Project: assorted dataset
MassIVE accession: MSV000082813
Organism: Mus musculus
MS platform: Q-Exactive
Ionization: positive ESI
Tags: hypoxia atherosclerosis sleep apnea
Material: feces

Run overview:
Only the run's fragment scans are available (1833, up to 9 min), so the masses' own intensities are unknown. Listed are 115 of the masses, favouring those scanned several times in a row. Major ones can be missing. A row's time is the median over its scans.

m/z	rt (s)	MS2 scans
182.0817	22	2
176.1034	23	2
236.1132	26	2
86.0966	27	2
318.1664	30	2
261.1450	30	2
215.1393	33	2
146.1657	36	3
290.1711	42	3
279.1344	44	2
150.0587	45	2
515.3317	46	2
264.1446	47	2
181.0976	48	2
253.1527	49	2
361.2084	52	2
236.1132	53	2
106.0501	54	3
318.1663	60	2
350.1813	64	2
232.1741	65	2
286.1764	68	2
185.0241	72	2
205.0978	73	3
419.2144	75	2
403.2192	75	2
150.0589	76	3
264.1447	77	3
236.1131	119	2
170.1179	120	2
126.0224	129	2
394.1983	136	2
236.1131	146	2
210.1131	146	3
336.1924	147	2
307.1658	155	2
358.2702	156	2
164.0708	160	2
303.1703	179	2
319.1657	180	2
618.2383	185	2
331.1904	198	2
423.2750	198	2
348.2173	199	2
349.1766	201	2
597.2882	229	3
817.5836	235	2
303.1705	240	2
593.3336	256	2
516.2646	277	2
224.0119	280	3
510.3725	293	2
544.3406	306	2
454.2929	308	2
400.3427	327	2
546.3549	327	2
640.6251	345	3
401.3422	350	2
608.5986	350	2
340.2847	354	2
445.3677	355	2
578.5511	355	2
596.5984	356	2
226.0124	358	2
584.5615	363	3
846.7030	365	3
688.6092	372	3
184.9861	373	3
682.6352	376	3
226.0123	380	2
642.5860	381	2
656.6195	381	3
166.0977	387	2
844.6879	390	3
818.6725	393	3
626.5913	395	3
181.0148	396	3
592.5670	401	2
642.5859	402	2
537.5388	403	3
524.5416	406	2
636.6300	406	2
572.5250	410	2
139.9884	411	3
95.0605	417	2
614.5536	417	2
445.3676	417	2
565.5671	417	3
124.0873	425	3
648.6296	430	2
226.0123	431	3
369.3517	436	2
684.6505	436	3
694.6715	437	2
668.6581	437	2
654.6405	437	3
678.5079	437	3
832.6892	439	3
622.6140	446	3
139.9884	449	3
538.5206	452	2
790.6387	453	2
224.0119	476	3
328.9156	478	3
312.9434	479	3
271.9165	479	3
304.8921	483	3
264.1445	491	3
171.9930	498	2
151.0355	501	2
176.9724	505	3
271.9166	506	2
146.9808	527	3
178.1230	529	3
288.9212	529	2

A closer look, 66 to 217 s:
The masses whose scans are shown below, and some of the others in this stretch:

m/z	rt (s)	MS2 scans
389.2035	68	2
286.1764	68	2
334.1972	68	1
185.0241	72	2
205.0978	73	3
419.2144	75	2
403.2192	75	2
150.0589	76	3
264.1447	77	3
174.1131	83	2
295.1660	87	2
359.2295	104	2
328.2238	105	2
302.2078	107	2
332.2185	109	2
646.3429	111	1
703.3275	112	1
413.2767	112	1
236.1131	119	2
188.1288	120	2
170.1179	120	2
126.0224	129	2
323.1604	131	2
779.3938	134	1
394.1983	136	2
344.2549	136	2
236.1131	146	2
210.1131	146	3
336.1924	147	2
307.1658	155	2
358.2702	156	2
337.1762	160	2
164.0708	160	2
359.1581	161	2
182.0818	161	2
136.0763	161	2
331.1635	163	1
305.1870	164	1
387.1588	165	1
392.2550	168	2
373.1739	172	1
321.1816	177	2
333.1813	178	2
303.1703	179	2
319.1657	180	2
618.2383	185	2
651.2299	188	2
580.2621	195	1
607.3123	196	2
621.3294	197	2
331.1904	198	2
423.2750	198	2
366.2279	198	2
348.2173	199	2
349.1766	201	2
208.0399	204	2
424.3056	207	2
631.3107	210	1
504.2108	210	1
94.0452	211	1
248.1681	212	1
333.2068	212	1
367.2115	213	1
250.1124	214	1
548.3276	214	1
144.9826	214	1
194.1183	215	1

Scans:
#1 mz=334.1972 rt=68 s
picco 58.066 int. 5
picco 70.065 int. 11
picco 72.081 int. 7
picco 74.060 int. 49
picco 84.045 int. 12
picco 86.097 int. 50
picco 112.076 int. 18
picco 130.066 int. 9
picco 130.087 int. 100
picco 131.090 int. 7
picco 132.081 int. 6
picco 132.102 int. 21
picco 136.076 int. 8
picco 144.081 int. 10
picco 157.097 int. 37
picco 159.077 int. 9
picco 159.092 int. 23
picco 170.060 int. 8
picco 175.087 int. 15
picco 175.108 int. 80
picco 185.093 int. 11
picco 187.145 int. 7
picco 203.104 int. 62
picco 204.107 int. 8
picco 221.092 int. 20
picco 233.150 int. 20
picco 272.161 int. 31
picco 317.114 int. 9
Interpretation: Tentatively Thr-Thr-Leu, CC(C)CC(NC(=O)C(NC(=O)C(N)C(C)O)C(C)O)C(=O)O or a related isomer (C14H27N3O6, [M+H]+).
Structure candidates for C14H27N3O6 [M+H]+, most likely first: 0.19 Thr-Thr-Leu, CC(C)CC(NC(=O)C(NC(=O)C(N)C(C)O)C(C)O)C(=O)O; 0.07 Thr-Thr-Ile, CCC(C)C(NC(=O)C(NC(=O)C(N)C(C)O)C(C)O)C(=O)O; 0.74 something else
Peaks: 58.066 = C3H8N+; 70.065 = C4H8N+; 72.081 = C4H10N+; 74.060 = C3H8NO+; 84.045 = C4H6NO+; 86.097 = C5H12N+; 112.076 = C6H10NO+; 130.066 = C9H8N+; 130.087 = C6H12NO2+; 132.081 = C9H10N+; 132.102 = C6H14NO2+; 136.076 = C8H10NO+; 144.081 = C10H10N+; 157.097 = C7H13N2O2+ (loss of C7H15NO4); 159.077 = C6H11N2O3+ (loss of C8H17NO3); 159.092 = C10H11N2+; 170.060 = C11H8NO+; 175.087 = C10H11N2O+; 175.108 = C7H15N2O3+ (loss of C7H13NO3); 185.093 = C8H13N2O3+ (loss of C6H15NO3); 187.145 = C9H19N2O2+ (loss of C5H9NO4); 203.104 = C8H15N2O4+ (loss of C6H13NO2); 221.092 = C11H13N2O3+; 233.150 = C10H21N2O4+ (loss of C4H7NO2); 272.161 = C12H22N3O4+ (loss of C2H6O2)

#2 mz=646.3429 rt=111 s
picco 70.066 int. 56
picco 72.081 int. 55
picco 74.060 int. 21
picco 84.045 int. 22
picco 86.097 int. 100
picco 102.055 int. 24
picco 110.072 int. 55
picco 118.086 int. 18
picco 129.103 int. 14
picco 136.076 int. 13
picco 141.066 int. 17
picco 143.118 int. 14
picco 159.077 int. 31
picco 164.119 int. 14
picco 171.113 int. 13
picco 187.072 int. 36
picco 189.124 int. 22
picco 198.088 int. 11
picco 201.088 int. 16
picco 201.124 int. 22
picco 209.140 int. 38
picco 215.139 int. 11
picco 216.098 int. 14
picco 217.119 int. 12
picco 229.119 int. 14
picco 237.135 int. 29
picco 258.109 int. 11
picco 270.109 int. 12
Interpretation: Fragments with one fitting formula: 171.113 C8H15N2O2+, 159.077 C6H11N2O3+, 143.118 C7H15N2O+, 141.066 C6H9N2O2+, 136.076 C8H10NO+, 129.103 C6H13N2O+, 118.086 C5H12NO2+, 102.055 C4H8NO2+, 86.097 C5H12N+, 84.045 C4H6NO+, 74.060 C3H8NO+, 72.081 C4H10N+, 70.066 C4H8N+.

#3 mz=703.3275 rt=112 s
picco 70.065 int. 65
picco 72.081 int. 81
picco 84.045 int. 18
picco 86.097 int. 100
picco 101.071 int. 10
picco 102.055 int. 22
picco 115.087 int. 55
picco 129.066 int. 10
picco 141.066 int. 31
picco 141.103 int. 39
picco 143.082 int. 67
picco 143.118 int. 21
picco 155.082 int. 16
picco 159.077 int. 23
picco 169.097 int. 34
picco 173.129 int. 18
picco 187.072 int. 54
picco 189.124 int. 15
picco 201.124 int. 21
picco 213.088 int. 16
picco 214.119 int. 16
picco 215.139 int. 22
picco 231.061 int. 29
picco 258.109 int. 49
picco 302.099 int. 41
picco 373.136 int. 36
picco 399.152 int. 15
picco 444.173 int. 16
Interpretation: Ranked ion formulas (unconfirmed): C36H51N2O10S+, score 0.10. Fragments with one fitting formula: 173.129 C8H17N2O2+, 159.077 C6H11N2O3+, 143.118 C7H15N2O+, 143.082 C6H11N2O2+, 141.103 C7H13N2O+, 141.066 C6H9N2O2+, 129.066 C5H9N2O2+, 115.087 C5H11N2O+, 102.055 C4H8NO2+, 101.071 C4H9N2O+, 86.097 C5H12N+, 84.045 C4H6NO+, 72.081 C4H10N+, 70.065 C4H8N+.

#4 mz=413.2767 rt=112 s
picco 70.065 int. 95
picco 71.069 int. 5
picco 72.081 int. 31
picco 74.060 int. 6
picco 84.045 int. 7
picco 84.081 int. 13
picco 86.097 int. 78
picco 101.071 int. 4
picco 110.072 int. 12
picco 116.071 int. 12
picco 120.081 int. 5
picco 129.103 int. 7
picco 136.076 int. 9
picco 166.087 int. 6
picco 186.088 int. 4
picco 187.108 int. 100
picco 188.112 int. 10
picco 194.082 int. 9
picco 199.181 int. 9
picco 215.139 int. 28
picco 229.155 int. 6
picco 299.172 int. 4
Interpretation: Tentatively CCC(C)C(NC(=O)C(N)CC(C)C)C(=O)N1CCCC1C(=O)NC(C)C(=O)O or a related isomer (C20H36N4O5, [M+H]+). Likely class: Polypeptides.
Structure candidates for C20H36N4O5 [M+H]+, most likely first: 0.18 CCC(C)C(NC(=O)C(N)CC(C)C)C(=O)N1CCCC1C(=O)NC(C)C(=O)O; 0.06 CCC(C)C(N)C(=O)NC(C(=O)N1CCCC1C(=O)NC(C)C(=O)O)C(C)CC (in silico); 0.76 something else
Peaks: 70.065 = C4H8N+; 72.081 = C4H10N+; 74.060 = C3H8NO+; 84.045 = C4H6NO+; 84.081 = C5H10N+; 86.097 = C5H12N+; 101.071 = C4H9N2O+; 110.072 = C5H8N3+; 116.071 = C5H10NO2+; 120.081 = C8H10N+; 129.103 = C6H13N2O+; 136.076 = C8H10NO+; 166.087 = C9H12NO2+; 186.088 = C7H12N3O3+; 187.108 = C8H15N2O3+; 194.082 = C10H12NO3+; 199.181 = C11H23N2O+; 215.139 = C10H19N2O3+ (loss of C10H18N2O2); 229.155 = C11H21N2O3+ (loss of C9H16N2O2); 299.172 = C13H23N4O4+ (loss of C7H14O)

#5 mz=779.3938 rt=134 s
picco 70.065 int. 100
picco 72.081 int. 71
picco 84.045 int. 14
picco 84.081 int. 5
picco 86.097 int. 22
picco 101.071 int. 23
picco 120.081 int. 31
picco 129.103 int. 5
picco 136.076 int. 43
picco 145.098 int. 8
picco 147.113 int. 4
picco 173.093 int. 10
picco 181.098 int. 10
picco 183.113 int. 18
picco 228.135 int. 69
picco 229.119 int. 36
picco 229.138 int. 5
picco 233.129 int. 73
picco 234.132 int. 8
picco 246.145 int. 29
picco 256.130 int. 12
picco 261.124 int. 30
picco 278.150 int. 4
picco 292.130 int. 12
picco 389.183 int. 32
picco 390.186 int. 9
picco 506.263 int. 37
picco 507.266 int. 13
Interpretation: Fragments with one fitting formula: 145.098 C6H13N2O2+, 136.076 C8H10NO+, 120.081 C8H10N+, 101.071 C4H9N2O+, 86.097 C5H12N+, 84.045 C4H6NO+, 72.081 C4H10N+, 70.065 C4H8N+.

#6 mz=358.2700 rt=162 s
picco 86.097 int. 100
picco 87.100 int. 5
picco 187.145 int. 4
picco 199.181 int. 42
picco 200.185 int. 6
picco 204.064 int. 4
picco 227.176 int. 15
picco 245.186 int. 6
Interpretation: Likely formula C18H35N3O4 ([M+H]+, ion C18H36N3O4+).
Structure candidates for C18H35N3O4 [M+H]+, most likely first: 0.15 Leu-leu-leu, CC(C)CC(N)C(=O)NC(CC(C)C)C(=O)NC(CC(C)C)C(=O)O; 0.04 Ile-Ile-Ile, CCC(C)C(N)C(=O)NC(C(=O)NC(C(=O)O)C(C)CC)C(C)CC; 0.81 something else
Peaks: 86.097 = C5H12N+; 187.145 = C9H19N2O2+ (loss of C9H17NO2); 199.181 = C11H23N2O+ (loss of C7H13NO3); 227.176 = C12H23N2O2+ (loss of C6H13NO2); 245.186 = C12H25N2O3+ (loss of C6H11NO)

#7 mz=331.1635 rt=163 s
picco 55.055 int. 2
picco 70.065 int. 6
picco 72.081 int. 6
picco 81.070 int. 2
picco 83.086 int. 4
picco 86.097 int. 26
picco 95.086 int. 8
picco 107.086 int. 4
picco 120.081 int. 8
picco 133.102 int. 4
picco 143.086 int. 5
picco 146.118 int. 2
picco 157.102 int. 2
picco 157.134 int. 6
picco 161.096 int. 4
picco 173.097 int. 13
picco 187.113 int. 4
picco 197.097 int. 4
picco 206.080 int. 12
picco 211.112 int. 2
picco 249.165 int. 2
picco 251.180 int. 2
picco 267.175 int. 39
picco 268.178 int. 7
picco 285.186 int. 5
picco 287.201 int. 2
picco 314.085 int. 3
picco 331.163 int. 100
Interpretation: Fragments with one fitting formula: 157.102 C12H13+, 146.118 C7H16NO2+, 143.086 C11H11+, 133.102 C10H13+, 120.081 C8H10N+, 107.086 C8H11+, 95.086 C7H11+, 86.097 C5H12N+, 83.086 C6H11+, 81.070 C6H9+, 72.081 C4H10N+, 70.065 C4H8N+, 55.055 C4H7+.

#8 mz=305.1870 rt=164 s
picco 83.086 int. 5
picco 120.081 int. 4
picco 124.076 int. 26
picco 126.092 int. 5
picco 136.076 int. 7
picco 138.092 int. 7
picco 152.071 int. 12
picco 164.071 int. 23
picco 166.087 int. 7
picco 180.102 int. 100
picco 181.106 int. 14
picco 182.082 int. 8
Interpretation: Ion formula C17H25N2O3+; adduct and structure open. This scan alone may not settle the call.
Peaks: 83.086 = C6H11+; 120.081 = C8H10N+ (loss of C9H15NO3); 124.076 = C7H10NO+ (loss of C10H15NO2); 126.092 = C7H12NO+ (loss of C10H13NO2); 136.076 = C8H10NO+ (loss of C9H15NO2); 138.092 = C8H12NO+ (loss of C9H13NO2); 152.071 = C8H10NO2+ (loss of C9H15NO); 164.071 = C9H10NO2+ (loss of C8H15NO); 166.087 = C9H12NO2+ (loss of C8H13NO); 180.102 = C10H14NO2+ (loss of C7H11NO); 182.082 = C9H12NO3+ (loss of C8H13N)

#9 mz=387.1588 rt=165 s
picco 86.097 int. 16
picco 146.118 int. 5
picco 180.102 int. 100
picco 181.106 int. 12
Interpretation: Ranked ion formulas (unconfirmed): C17H27N2O6S+, score 0.48. Fragments with one fitting formula: 86.097 C5H12N+.

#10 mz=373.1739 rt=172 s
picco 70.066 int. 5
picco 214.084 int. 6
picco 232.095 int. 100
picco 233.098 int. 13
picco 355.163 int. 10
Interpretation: Ranked ion formulas (unconfirmed): C18H26N2NaO5+, score 0.14. Losses from the precursor: H2O to 355.163.

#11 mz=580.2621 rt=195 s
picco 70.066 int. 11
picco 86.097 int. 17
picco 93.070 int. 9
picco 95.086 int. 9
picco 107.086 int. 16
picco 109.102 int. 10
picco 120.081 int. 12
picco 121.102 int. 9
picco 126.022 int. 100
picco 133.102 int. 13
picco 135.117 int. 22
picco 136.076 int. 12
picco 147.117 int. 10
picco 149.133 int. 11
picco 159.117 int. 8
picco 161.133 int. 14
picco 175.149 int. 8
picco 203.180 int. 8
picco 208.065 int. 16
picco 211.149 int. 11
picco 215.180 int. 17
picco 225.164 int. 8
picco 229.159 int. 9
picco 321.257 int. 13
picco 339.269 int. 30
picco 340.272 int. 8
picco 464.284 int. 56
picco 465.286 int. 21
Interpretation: Likely formula C26H45NO9S2 ([M+H]+, ion C26H46NO9S2+). Likely class: Steroids and steroid derivatives.
Structure candidates for C26H45NO9S2 [M+H]+, most likely first: 0.10 taurodeoxycholic acid 3-sulfate, CC(CCC(=O)NCCS(=O)(=O)O)C1CCC2C3CCC4CC(OS(=O)(=O)O)CCC4(C)C3CC(O)C12C; 0.90 something else
Peaks: 70.066 = C4H8N+; 86.097 = C5H12N+; 93.070 = C7H9+; 95.086 = C7H11+; 107.086 = C8H11+; 109.102 = C8H13+; 120.081 = C8H10N+; 121.102 = C9H13+; 126.022 = C2H8NO3S+; 133.102 = C10H13+; 135.117 = C10H15+; 136.076 = C8H10NO+; 147.117 = C11H15+; 149.133 = C11H17+; 159.117 = C12H15+; 161.133 = C12H17+; 175.149 = C13H19+; 203.180 = C15H23+; 208.065 = C7H14NO4S+; 211.149 = C16H19+; 215.180 = C16H23+; 225.164 = C17H21+; 229.159 = C16H21O+; 321.257 = C24H33+; 339.269 = C24H35O+

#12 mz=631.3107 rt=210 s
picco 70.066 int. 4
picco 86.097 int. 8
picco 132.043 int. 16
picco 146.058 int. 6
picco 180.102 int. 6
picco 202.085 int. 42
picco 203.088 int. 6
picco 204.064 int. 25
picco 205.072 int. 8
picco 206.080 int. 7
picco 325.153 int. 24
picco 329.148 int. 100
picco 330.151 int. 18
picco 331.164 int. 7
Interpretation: Tentative composition C33H44N4NaO7+.
Structure candidates for C33H44N4O7 [M+Na]+, most likely first: 0.25 CCC1=C(C)C(Cc2[nH]c(Cc3[nH]c(CC4NC(=O)C(C)=C4CCO)c(C)c3CCC(=O)O)c(CCC(=O)O)c2C)NC1=O; 0.75 something else
Peaks: 70.066 = C4H8N+; 86.097 = C5H12N+; 132.043 = C6H7NNaO+; 146.058 = C7H9NNaO+; 180.102 = C10H14NO2+; 202.085 = C10H13NNaO2+; 204.064 = C9H11NNaO3+; 206.080 = C9H13NNaO3+; 331.164 = C16H24N2NaO4+

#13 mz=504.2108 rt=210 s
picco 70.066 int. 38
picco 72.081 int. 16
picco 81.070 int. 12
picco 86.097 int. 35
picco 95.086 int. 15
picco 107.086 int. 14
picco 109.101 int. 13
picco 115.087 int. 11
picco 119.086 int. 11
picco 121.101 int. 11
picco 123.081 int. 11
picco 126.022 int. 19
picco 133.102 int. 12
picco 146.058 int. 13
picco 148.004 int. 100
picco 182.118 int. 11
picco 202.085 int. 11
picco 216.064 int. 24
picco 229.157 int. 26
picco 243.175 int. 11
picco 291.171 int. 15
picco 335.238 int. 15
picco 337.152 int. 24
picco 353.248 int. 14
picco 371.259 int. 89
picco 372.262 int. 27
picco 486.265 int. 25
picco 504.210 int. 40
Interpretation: Fragments with one fitting formula: 133.102 C10H13+, 123.081 C8H11O+, 121.101 C9H13+, 119.086 C9H11+, 115.087 C5H11N2O+, 109.101 C8H13+, 107.086 C8H11+, 95.086 C7H11+, 86.097 C5H12N+, 81.070 C6H9+, 72.081 C4H10N+, 70.066 C4H8N+.

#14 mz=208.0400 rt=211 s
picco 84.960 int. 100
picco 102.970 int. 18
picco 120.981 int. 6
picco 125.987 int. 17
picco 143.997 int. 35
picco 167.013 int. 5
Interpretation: Likely calcium adduct ion: CaC7H10N3O2+.

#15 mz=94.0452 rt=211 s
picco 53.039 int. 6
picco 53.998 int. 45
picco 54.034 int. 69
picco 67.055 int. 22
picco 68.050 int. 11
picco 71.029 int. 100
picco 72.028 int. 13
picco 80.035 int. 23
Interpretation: Unassigned.

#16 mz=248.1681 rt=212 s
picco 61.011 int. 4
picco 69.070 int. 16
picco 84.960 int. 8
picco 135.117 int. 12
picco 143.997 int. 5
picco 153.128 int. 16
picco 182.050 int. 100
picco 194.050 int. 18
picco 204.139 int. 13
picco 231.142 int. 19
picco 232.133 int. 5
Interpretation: Ion formula C12H26NO2S+; adduct and structure open. This scan alone may not settle the call. Much of the strong signal is not assigned to this ion.

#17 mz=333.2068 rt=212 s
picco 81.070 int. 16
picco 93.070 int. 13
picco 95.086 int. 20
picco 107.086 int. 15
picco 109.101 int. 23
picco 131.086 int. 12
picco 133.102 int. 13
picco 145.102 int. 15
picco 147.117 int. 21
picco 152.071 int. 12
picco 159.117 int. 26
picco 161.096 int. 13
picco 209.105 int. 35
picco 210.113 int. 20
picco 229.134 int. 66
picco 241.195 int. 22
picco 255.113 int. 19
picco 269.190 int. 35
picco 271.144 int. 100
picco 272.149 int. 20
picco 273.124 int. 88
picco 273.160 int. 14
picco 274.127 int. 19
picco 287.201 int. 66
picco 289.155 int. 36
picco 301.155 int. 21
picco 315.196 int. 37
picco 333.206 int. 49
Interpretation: Likely formula C20H28O4 ([M+H]+, ion C20H29O4+).

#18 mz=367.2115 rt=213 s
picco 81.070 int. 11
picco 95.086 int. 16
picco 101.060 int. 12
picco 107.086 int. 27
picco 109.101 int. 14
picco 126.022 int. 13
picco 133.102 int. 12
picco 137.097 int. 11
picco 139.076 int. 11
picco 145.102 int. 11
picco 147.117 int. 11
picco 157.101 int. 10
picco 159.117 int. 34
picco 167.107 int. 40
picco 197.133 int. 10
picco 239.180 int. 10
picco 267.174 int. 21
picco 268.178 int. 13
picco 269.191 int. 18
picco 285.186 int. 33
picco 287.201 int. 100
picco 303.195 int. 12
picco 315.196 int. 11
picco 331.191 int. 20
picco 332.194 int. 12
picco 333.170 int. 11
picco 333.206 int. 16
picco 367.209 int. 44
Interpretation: Likely formula C20H30O6 ([M+H]+, ion C20H31O6+).
Peaks: 81.070 = C6H9+; 95.086 = C7H11+; 101.060 = C5H9O2+; 107.086 = C8H11+; 109.101 = C8H13+; 133.102 = C10H13+; 137.097 = C9H13O+; 139.076 = C8H11O2+; 145.102 = C11H13+; 147.117 = C11H15+; 157.101 = C12H13+; 159.117 = C12H15+; 167.107 = C10H15O2+; 197.133 = C15H17+; 239.180 = C18H23+; 267.174 = C19H23O+; 269.191 = C19H25O+; 285.186 = C19H25O2+; 287.201 = C19H27O2+ (loss of CH4O4); 303.195 = C19H27O3+ (loss of CH2O2 + H2O); 331.191 = C20H27O4+ (loss of 2 H2O); 333.170 = C19H25O5+; 367.209 = precursor

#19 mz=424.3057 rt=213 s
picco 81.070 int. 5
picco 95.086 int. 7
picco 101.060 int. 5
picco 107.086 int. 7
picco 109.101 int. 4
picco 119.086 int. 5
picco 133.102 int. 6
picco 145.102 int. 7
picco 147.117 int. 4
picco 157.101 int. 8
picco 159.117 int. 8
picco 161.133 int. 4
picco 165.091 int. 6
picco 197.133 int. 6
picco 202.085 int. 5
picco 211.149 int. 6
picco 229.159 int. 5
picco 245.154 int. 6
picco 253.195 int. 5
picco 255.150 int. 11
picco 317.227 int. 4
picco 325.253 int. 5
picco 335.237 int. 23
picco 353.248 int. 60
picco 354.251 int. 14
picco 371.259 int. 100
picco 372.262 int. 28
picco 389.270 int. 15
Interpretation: Likely 3-alpha-7-beta-12-keto, CC(CCC(=O)O)C1CCC2C3C(O)CC4CC(O)CCC4(C)C3CC(=O)C12C or a close isomer (C24H38O5, [M+NH4]+). Likely class: Steroids and steroid derivatives.
Structure candidates for C24H38O5 [M+NH4]+, most likely first: 0.46 3-alpha-7-beta-12-keto, CC(CCC(=O)O)C1CCC2C3C(O)CC4CC(O)CCC4(C)C3CC(=O)C12C; 0.05 CC(CCC(=O)O)C1CCC2C3C(=O)C(O)C4CC(O)CCC4(C)C3CCC12C; 0.04 3alpha,12beta-Dihydroxy-11-oxo-5beta-cholan-24-oic Acid, CC(CCC(=O)O)C1CCC2C3CCC4CC(O)CCC4(C)C3C(=O)C(O)C12C; 0.03 CC(CCC(=O)O)C1CCC2C3OC(=O)CC4CC(O)CCC4(C)C3CCC12C; 0.03 CC(CCC(=O)O)C1CC(=O)C2C3CCC4CC(O)CCC4(C)C3CC(O)C12C; 0.39 something else
Peaks: 81.070 = C6H9+; 95.086 = C7H11+; 101.060 = C5H9O2+; 107.086 = C8H11+; 109.101 = C8H13+; 119.086 = C9H11+; 133.102 = C10H13+; 145.102 = C11H13+; 147.117 = C11H15+; 157.101 = C12H13+; 159.117 = C12H15+; 161.133 = C12H17+; 165.091 = C10H13O2+; 197.133 = C15H17+; 211.149 = C16H19+; 229.159 = C16H21O+; 325.253 = C23H33O+; 335.237 = C24H31O+; 353.248 = C24H33O2+; 371.259 = C24H35O3+ (loss of 2 H2O + NH3); 389.270 = C24H37O4+ (loss of H2O + NH3)

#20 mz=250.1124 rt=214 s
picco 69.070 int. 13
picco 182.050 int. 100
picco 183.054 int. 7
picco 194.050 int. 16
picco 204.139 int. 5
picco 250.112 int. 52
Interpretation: [M+H]+ of C11H15N5S; best candidate, uncertain: N-(3-methylbut-2-enyl)-2-methylsulfanyl-7H-purin-6-amine, CSc1nc(NCC=C(C)C)c2[nH]cnc2n1. Likely class: Imidazopyrimidines.
Structure candidates for C11H15N5S [M+H]+, most likely first: 0.69 N-(3-methylbut-2-enyl)-2-methylsulfanyl-7H-purin-6-amine, CSc1nc(NCC=C(C)C)c2[nH]cnc2n1; 0.31 something else
Peaks: 69.070 = C5H9+ (loss of C6H7N5S); 182.050 = C6H8N5S+ (loss of C5H8); 194.050 = C7H8N5S+ (loss of C4H8); 250.112 = precursor

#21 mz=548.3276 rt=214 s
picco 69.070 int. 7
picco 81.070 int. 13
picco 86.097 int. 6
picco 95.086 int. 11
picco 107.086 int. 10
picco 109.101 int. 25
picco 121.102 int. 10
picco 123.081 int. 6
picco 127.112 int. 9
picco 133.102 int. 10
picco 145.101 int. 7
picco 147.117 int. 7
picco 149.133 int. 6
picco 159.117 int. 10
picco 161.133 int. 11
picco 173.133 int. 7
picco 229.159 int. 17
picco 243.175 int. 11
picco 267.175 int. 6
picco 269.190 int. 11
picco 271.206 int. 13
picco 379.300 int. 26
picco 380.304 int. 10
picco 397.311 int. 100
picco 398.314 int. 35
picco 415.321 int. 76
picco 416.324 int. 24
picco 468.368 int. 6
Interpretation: Tentative composition C27H50NO8S+.

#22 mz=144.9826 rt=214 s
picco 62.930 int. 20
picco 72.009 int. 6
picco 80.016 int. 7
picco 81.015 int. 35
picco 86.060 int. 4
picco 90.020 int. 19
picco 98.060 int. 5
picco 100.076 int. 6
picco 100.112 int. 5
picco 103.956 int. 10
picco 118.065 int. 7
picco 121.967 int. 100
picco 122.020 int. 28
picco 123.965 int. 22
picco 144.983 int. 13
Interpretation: Reads as inorganic or metal-containing ion. This scan alone may not settle the call.

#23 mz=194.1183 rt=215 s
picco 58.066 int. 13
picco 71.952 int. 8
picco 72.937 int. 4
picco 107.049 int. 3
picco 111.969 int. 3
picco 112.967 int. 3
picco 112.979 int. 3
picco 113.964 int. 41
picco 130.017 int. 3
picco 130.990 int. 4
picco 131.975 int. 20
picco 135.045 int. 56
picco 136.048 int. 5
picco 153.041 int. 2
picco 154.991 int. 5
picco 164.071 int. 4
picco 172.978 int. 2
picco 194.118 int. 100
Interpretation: Likely formula C11H15NO2 ([M+H]+, ion C11H16NO2+).
Peaks: 58.066 = C3H8N+ (loss of C8H8O2); 107.049 = C7H7O+ (loss of C4H9NO); 135.045 = C8H7O2+ (loss of C3H9N); 164.071 = C9H10NO2+ (loss of C2H6); 194.118 = precursor

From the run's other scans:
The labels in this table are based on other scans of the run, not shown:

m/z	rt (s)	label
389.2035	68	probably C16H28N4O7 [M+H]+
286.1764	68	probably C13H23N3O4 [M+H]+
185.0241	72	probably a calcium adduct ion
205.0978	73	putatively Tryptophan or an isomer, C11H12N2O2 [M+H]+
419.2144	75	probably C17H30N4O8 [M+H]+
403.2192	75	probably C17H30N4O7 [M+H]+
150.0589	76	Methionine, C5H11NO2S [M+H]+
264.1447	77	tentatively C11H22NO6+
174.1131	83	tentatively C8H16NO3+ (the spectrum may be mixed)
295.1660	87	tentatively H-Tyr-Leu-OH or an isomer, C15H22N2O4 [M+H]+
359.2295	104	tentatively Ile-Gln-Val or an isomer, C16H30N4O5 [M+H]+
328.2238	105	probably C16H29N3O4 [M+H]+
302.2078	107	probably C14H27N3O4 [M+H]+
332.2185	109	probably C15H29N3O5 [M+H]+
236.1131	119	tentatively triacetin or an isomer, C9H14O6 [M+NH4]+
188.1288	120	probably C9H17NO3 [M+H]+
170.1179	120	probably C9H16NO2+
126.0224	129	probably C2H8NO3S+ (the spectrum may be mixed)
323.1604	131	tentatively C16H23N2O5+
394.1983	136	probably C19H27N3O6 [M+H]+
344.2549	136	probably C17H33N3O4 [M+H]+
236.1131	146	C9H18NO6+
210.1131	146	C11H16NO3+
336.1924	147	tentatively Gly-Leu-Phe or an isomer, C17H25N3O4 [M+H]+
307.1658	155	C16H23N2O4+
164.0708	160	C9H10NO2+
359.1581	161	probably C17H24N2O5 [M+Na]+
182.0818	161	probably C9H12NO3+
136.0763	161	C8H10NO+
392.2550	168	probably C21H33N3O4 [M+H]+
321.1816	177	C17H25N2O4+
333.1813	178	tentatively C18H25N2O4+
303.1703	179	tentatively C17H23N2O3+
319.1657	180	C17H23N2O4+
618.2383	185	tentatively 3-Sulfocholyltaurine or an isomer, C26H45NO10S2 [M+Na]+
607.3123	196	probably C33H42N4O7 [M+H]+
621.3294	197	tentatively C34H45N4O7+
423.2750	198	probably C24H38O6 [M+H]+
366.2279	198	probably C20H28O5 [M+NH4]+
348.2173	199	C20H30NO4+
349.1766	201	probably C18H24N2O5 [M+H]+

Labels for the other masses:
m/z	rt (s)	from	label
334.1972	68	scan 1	tentatively Thr-Thr-Leu or an isomer, C14H27N3O6 [M+H]+
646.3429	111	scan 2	unknown
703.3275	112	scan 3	unknown
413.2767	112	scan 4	tentatively CCC(C)C(NC(=O)C(N)CC(C)C)C(=O)N1CCCC1C(=O)NC(C)C(=O)O or an isomer, C20H36N4O5 [M+H]+
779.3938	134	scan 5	unknown
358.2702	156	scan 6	probably C18H35N3O4 [M+H]+
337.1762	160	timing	probably [M+H]+ of the molecule that gives 359.1581 (C17H24N2O5)
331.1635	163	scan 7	unknown
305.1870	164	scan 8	probably C17H25N2O3+
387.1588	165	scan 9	unknown
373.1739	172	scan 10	unknown
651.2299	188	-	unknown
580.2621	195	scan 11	probably C26H45NO9S2 [M+H]+
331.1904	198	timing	probably [M+H-H2O]+ of the molecule that gives 366.2279 (C20H28O5)
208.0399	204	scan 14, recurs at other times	probably a calcium adduct ion (perhaps background, or a peak's tail)
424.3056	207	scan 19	likely 3-alpha-7-beta-12-keto or an isomer, C24H38O5 [M+NH4]+
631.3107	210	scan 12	tentatively C33H44N4NaO7+
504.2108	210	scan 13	unknown
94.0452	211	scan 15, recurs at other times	unknown (perhaps background, or a peak's tail)
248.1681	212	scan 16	probably C12H26NO2S+ (the spectrum may be mixed)
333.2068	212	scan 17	probably C20H28O4 [M+H]+
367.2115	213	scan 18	probably C20H30O6 [M+H]+
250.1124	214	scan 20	tentatively N-(3-methylbut-2-enyl)-2-methylsulfanyl-7H-purin-6-amine, C11H15N5S [M+H]+
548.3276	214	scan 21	tentatively C27H50NO8S+
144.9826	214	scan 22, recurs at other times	probably an inorganic or metal-containing ion (perhaps background, or a peak's tail)
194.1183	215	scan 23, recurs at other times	probably C11H15NO2 [M+H]+ (perhaps background, or a peak's tail)

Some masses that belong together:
- At 161 s, 2 masses probably come from one molecule, C17H24N2O5: 359.1581 [M+Na]+ and 337.1762 [M+H]+.
- At 198 s, 2 masses probably come from one molecule, C20H28O5: 366.2279 [M+NH4]+ and 331.1904 [M+H-H2O]+.